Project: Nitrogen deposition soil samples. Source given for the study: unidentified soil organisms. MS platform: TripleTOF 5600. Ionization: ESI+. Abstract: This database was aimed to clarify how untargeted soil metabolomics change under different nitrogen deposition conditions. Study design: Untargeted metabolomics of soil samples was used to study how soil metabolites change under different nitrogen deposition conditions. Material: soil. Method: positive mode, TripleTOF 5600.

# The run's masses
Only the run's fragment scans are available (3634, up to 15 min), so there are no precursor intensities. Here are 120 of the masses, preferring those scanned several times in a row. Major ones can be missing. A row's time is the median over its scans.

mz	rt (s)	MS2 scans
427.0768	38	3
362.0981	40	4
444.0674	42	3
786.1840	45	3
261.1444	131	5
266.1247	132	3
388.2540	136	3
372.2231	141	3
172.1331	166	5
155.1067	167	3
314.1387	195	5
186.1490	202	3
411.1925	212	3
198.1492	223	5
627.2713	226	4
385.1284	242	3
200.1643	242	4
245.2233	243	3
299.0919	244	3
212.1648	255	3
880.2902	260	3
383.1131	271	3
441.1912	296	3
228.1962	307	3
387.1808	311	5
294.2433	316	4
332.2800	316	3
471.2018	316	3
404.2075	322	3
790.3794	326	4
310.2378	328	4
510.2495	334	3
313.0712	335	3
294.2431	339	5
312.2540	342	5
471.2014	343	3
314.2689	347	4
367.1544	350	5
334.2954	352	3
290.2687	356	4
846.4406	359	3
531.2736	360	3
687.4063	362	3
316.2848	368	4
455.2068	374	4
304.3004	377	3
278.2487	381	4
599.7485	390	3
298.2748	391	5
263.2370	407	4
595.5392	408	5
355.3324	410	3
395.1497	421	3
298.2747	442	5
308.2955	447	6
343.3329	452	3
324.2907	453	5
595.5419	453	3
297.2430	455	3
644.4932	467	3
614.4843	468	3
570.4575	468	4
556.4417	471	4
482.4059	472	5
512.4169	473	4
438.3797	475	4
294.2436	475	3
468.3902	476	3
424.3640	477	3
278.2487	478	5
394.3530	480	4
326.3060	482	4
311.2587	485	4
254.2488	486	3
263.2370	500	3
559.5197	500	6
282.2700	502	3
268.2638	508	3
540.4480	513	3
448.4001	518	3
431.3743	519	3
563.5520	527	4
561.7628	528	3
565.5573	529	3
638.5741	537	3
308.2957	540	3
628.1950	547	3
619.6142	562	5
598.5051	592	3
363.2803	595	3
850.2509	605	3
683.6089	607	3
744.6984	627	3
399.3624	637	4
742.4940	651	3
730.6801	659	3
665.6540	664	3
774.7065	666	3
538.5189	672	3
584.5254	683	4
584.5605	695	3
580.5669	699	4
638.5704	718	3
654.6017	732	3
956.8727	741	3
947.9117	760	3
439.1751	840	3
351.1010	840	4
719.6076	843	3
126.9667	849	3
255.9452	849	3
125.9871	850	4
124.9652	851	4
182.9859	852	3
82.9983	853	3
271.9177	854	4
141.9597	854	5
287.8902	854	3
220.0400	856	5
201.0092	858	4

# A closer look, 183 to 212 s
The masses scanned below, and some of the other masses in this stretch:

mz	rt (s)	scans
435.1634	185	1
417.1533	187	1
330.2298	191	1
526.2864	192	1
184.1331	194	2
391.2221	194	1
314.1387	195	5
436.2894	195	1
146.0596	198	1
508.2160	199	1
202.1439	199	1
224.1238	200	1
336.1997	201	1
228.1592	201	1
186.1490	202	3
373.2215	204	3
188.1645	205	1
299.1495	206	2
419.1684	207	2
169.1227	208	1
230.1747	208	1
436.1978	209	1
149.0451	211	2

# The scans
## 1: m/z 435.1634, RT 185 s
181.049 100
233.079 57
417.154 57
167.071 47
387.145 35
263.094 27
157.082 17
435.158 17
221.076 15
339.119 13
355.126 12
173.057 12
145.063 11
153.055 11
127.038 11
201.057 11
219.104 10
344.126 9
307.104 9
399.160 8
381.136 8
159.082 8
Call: C22H27O9+; most likely C22H26O9 as [M+H]+. No structure assigned.
Structure candidates for C22H26O9 [M+H]+, most likely first: Ciwujiatone, COc1cc(C(=O)C2COC(c3cc(OC)c(O)c(OC)c3)C2CO)cc(OC)c1O (0.45); not listed (0.55)
Peak assignments: 417.154 C22H25O8+; 387.145 C21H23O7+; 381.136 C22H21O6+; 307.104 C12H19O9+; 263.094 C14H15O5+; 201.057 C12H9O3+; 181.049 C9H9O4+; 167.071 C9H11O3+; 159.082 C11H11O+; 153.055 C8H9O3+; 127.038 C6H7O3+

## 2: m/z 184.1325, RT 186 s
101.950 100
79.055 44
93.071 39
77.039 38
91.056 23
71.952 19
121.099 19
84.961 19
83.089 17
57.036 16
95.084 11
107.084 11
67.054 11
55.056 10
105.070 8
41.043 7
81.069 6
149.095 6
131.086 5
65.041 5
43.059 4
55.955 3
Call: The ion is C10H18NO2+. Some main peaks are unassigned, so the spectrum may be mixed.

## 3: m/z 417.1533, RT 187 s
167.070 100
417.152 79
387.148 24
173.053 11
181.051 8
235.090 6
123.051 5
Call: Appears at about the same time as scan 1, and the two masses fit one molecule, C22H26O9, as [M+H]+ there and [M+H-H2O]+ here. So this ion is probably C22H25O8+.
Structure candidates for C22H26O9 [M+H-H2O]+, most likely first: Ciwujiatone, COc1cc(C(=O)C2COC(c3cc(OC)c(O)c(OC)c3)C2CO)cc(OC)c1O (0.34); not listed (0.66)
Peak assignments: 417.152 C22H25O8+ precursor; 387.148 C21H23O7+; 181.051 C9H9O4+; 167.070 C9H11O3+

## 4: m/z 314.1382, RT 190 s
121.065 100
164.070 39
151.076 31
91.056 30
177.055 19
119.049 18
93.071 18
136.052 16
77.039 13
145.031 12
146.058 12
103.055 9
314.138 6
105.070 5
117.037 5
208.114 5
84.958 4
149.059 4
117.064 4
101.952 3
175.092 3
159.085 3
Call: The ion is C18H20NO4+.
Peak assignments: 314.138 C18H20NO4+ precursor; 208.114 C15H14N+; 177.055 C10H9O3+; 164.070 C9H10NO2+; 151.076 C9H11O2+; 149.059 C9H9O2+; 121.065 C8H9O+; 119.049 C8H7O+; 105.070 C8H9+; 103.055 C8H7+; 93.071 C7H9+; 91.056 C7H7+; 77.039 C6H5+

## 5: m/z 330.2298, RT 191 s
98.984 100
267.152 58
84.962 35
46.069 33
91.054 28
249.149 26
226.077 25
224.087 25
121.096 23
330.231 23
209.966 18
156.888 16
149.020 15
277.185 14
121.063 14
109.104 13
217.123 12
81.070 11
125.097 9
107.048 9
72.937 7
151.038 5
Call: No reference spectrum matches. No confident formula. By mass alone: 121.096 C4H13N2O2+, 81.070 C6H9+.

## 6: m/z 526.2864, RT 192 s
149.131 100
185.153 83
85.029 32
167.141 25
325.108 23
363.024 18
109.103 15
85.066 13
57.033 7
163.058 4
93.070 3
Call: Ion formula probably C23H44NO12+.
Structure candidates for C23H40O12 [M+NH4]+, most likely first: CCCCCCCCC=CC(=O)OC1C(O)C(CO)OC(OC2OC(CO)C(O)C(O)C2O)C1O (0.12); not listed (0.88)
Peak assignments: 185.153 C11H21O2+; 149.131 C11H17+; 85.066 C5H9O+; 85.029 C4H5O2+; 57.033 C3H5O+

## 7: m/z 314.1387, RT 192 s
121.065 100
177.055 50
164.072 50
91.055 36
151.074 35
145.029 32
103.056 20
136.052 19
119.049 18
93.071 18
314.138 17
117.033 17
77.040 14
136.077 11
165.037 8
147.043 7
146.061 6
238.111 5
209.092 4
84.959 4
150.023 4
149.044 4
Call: The ion is C18H20NO4+.
Peak assignments: 314.138 C18H20NO4+ precursor; 177.055 C10H9O3+; 164.072 C9H10NO2+; 151.074 C9H11O2+; 147.043 C9H7O2+; 146.061 C9H8NO+; 145.029 C9H5O2+; 136.077 C8H10NO+; 121.065 C8H9O+; 119.049 C8H7O+; 117.033 C8H5O+; 93.071 C7H9+; 91.055 C7H7+; 77.040 C6H5+

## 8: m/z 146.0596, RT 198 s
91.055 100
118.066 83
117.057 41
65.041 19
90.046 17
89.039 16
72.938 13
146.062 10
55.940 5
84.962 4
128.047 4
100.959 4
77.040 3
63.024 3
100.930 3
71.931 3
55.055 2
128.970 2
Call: The ion is C9H8NO+. Likely class: Indoles and derivatives.
Peak assignments: 146.062 C9H8NO+ precursor; 118.066 C8H8N+; 91.055 C7H7+; 89.039 C7H5+

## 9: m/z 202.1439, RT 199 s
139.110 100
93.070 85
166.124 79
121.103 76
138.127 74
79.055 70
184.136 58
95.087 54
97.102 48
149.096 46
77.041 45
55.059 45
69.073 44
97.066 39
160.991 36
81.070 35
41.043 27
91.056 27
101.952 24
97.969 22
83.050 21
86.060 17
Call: C10H20NO3+; most likely C10H19NO3 as [M+H]+. No structure assigned. Likely class: Fatty Acyls.
Structure candidates for C10H19NO3 [M+H]+, most likely first: 10-amino-10-oxodecanoic acid, NC(=O)CCCCCCCCC(=O)O (0.43); not listed (0.57)
Peak assignments: 166.124 C10H16NO+; 149.096 C10H13O+; 138.127 C9H16N+; 121.103 C9H13+; 97.102 C7H13+; 97.066 C6H9O+; 95.087 C7H11+; 93.070 C7H9+; 91.056 C7H7+; 86.060 C4H8NO+; 83.050 C5H7O+; 81.070 C6H9+; 79.055 C6H7+

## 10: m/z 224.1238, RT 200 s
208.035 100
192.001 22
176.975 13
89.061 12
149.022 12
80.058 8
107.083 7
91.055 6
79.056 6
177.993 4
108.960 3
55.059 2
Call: The ion is C10H19NNaO3+. Another ion of the same compound would help confirm this. Some main peaks are unassigned, so the spectrum may be mixed.

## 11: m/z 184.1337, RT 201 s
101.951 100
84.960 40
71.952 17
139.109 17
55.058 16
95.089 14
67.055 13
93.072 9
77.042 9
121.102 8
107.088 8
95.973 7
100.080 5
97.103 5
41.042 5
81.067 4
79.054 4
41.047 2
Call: The ion is C10H18NO2+. Another ion of the same compound would help confirm this. Some main peaks are unassigned, so the spectrum may be mixed.

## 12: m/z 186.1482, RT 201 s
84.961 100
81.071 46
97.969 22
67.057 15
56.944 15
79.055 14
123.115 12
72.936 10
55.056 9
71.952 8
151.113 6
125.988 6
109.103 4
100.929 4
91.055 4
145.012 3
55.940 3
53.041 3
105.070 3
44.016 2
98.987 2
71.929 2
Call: Ion formula probably C10H20NO2+. This scan alone may not settle the call. Some main peaks are unassigned, so the spectrum may be mixed.

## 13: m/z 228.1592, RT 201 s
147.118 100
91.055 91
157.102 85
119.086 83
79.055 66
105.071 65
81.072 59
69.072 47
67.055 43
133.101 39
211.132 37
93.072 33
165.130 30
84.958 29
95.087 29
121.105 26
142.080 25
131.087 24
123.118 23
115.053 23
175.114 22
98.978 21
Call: Level 3: related to the [M+H]+ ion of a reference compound, NC(CCCCCC(=O)O)CCCCC(=O)O, with -H2O (-18.0106 Da). That gives C12H22NO3+. The formula is firmer than the structure.
Peak assignments: 211.132 C12H19O3+; 175.114 C12H15O+; 157.102 C12H13+; 147.118 C11H15+; 133.101 C10H13+; 131.087 C10H11+; 123.118 C9H15+; 119.086 C9H11+; 105.071 C8H9+; 95.087 C7H11+; 93.072 C7H9+; 91.055 C7H7+; 79.055 C6H7+; 67.055 C5H7+

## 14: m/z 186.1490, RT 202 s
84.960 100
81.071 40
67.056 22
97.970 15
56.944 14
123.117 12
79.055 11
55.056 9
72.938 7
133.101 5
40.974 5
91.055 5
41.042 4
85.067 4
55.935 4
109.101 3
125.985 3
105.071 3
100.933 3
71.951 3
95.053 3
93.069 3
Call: The ion is C10H20NO2+. This scan alone may not settle the call. Some main peaks are unassigned, so the spectrum may be mixed.

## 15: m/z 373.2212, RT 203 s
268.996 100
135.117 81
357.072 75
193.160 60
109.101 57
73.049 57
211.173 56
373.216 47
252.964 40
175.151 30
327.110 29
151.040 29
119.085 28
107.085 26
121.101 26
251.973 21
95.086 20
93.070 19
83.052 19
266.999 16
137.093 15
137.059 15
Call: The ion is C19H33O7+. This scan alone may not settle the call.

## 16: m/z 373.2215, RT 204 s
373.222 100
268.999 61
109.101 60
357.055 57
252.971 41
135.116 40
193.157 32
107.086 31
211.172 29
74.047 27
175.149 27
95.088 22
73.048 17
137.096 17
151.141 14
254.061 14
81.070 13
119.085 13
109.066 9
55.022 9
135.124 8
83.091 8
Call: C19H33O7+; most likely C19H32O7 as [M+H]+. No structure assigned.

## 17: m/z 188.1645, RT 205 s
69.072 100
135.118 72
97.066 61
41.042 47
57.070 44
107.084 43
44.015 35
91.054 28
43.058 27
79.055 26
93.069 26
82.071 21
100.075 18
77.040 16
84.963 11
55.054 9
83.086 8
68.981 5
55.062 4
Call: C10H22NO2+; most likely C10H21NO2 as [M+H]+. No structure assigned.
Structure candidates for C10H21NO2 [M+H]+, most likely first: 10-hydroxydecanamide, NC(=O)CCCCCCCCCO (in silico) (0.12); 10-amino-decanoic acid, NCCCCCCCCCC(=O)O (0.05); not listed (0.83)
Peak assignments: 135.118 C10H15+; 100.075 C5H10NO+; 97.066 C6H9O+; 93.069 C7H9+; 91.054 C7H7+; 83.086 C6H11+; 79.055 C6H7+; 77.040 C6H5+; 57.070 C4H9+; 55.054 C4H7+

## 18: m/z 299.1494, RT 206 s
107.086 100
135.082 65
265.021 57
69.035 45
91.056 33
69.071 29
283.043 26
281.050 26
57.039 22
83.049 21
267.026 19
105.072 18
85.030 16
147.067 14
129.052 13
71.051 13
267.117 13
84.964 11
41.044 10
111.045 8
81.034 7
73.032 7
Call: C15H23O6+; most likely C15H22O6 as [M+H]+. No structure assigned.
Structure candidates for C15H22O6 [M+H]+, most likely first: Cc1ccc(C2OC(CO)C(O)C(C(O)CO)O2)cc1C (0.17); Cc1ccc(C2OCC(O)C(C(O)C(O)CO)O2)cc1C (0.04); not listed (0.79)
Peak assignments: 147.067 C6H11O4+; 135.082 C9H11O+; 111.045 C6H7O2+; 107.086 C8H11+; 91.056 C7H7+; 85.030 C4H5O2+; 83.049 C5H7O+; 81.034 C5H5O+; 69.071 C5H9+; 69.035 C4H5O+

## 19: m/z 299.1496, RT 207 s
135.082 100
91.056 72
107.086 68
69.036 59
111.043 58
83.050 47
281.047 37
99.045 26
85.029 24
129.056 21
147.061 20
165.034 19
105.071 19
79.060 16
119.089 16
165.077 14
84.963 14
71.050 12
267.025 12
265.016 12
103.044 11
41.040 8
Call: The ion is C15H23O6+. This scan alone may not settle the call.

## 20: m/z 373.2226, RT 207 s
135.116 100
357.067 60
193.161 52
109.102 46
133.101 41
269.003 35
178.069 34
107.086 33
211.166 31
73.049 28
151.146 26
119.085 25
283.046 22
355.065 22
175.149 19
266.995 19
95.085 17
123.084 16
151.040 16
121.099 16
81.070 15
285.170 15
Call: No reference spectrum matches. No confident formula. Neutral losses: C6H12O6 to 193.161. By mass alone: 109.102 C8H13+, 107.086 C8H11+, 81.070 C6H9+.

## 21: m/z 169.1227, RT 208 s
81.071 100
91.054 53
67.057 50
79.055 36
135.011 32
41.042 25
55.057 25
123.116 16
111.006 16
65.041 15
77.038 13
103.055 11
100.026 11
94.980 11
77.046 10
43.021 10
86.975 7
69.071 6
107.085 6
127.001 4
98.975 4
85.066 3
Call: The ion is C10H17O2+. Another ion of the same compound would help confirm this.
Peak assignments: 123.116 C9H15+; 107.085 C8H11+; 103.055 C8H7+; 91.054 C7H7+; 81.071 C6H9+; 79.055 C6H7+; 77.038 C6H5+; 69.071 C5H9+

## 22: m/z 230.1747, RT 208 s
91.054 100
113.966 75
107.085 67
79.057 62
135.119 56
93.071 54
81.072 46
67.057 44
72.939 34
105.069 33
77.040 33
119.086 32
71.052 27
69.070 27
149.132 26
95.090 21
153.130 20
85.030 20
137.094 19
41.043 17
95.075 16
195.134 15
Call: C12H24NO3+; most likely C12H20O3 as [M+NH4]+. No structure assigned. Some main peaks are unassigned, so the spectrum may be mixed.

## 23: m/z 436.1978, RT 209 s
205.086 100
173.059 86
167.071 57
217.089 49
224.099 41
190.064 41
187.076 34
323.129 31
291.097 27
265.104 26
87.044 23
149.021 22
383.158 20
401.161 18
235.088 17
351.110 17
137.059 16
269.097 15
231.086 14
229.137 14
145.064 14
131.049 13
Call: Ion formula probably C22H30NO8+.
Peak assignments: 401.161 C22H25O7+; 351.110 C17H19O8+; 323.129 C20H19O4+; 231.086 C10H15O6+; 205.086 C12H13O3+; 187.076 C12H11O2+; 173.059 C11H9O2+; 167.071 C9H11O3+; 145.064 C10H9O+; 137.059 C8H9O2+; 131.049 C9H7O+; 87.044 C4H7O2+

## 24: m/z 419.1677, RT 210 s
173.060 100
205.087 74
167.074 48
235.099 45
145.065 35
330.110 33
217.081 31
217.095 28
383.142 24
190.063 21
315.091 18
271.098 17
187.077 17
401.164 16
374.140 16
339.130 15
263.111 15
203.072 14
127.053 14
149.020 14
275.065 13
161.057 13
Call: Tentatively syringaresinol, COc1cc(C2OCC3C(c4cc(OC)c(O)c(OC)c4)OCC23)cc(OC)c1O (C22H26O8, [M+H]+).
Structure candidates for C22H26O8 [M+H]+, most likely first: syringaresinol, COc1cc(C2OCC3C(c4cc(OC)c(O)c(OC)c4)OCC23)cc(OC)c1O (0.58); COc1cc(C2OCC3C(c4cc(O)c(OC)c(OC)c4)OCC23)cc(OC)c1O (in silico) (0.03); not listed (0.39)
Peak assignments: 401.164 C22H25O7+; 271.098 C16H15O4+; 263.111 C11H19O7+; 235.099 C13H15O4+; 205.087 C12H13O3+; 203.072 C12H11O3+; 187.077 C12H11O2+; 173.060 C11H9O2+; 145.065 C10H9O+; 127.053 C10H7+

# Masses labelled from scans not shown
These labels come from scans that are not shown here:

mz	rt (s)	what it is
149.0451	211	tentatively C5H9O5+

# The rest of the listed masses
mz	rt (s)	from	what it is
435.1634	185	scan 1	probably C22H26O9 [M+H]+
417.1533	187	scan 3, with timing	probably [M+H-H2O]+ of the molecule that gives 435.1634 (C22H26O9)
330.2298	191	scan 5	unknown
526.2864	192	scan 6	tentatively C23H44NO12+
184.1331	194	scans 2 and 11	probably C10H18NO2+ (the spectrum may be mixed)
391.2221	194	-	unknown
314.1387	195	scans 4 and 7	C18H20NO4+
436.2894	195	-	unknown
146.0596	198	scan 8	C9H8NO+
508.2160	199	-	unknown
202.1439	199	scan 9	probably C10H19NO3 [M+H]+
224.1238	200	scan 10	probably C10H19NNaO3+ (the spectrum may be mixed)
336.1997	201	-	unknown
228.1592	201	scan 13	C12H22NO3+
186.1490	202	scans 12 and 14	tentatively C10H20NO2+ (the spectrum may be mixed)
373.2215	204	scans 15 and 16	probably C19H32O7 [M+H]+
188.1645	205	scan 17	probably C10H21NO2 [M+H]+
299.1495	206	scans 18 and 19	probably C15H22O6 [M+H]+
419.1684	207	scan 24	tentatively syringaresinol, C22H26O8 [M+H]+
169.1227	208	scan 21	probably C10H17O2+
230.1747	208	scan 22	probably C12H20O3 [M+NH4]+ (the spectrum may be mixed)
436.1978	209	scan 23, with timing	probably [M+NH4]+ of the molecule that gives 419.1684 (tentatively syringaresinol)

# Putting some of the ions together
- At 185 s, 2 masses probably come from one molecule, C22H26O9: 435.1634 [M+H]+ and 417.1533 [M+H-H2O]+.
- At 207 s, 2 masses probably come from one molecule, tentatively syringaresinol (C22H26O8): 419.1684 [M+H]+ and 436.1978 [M+NH4]+.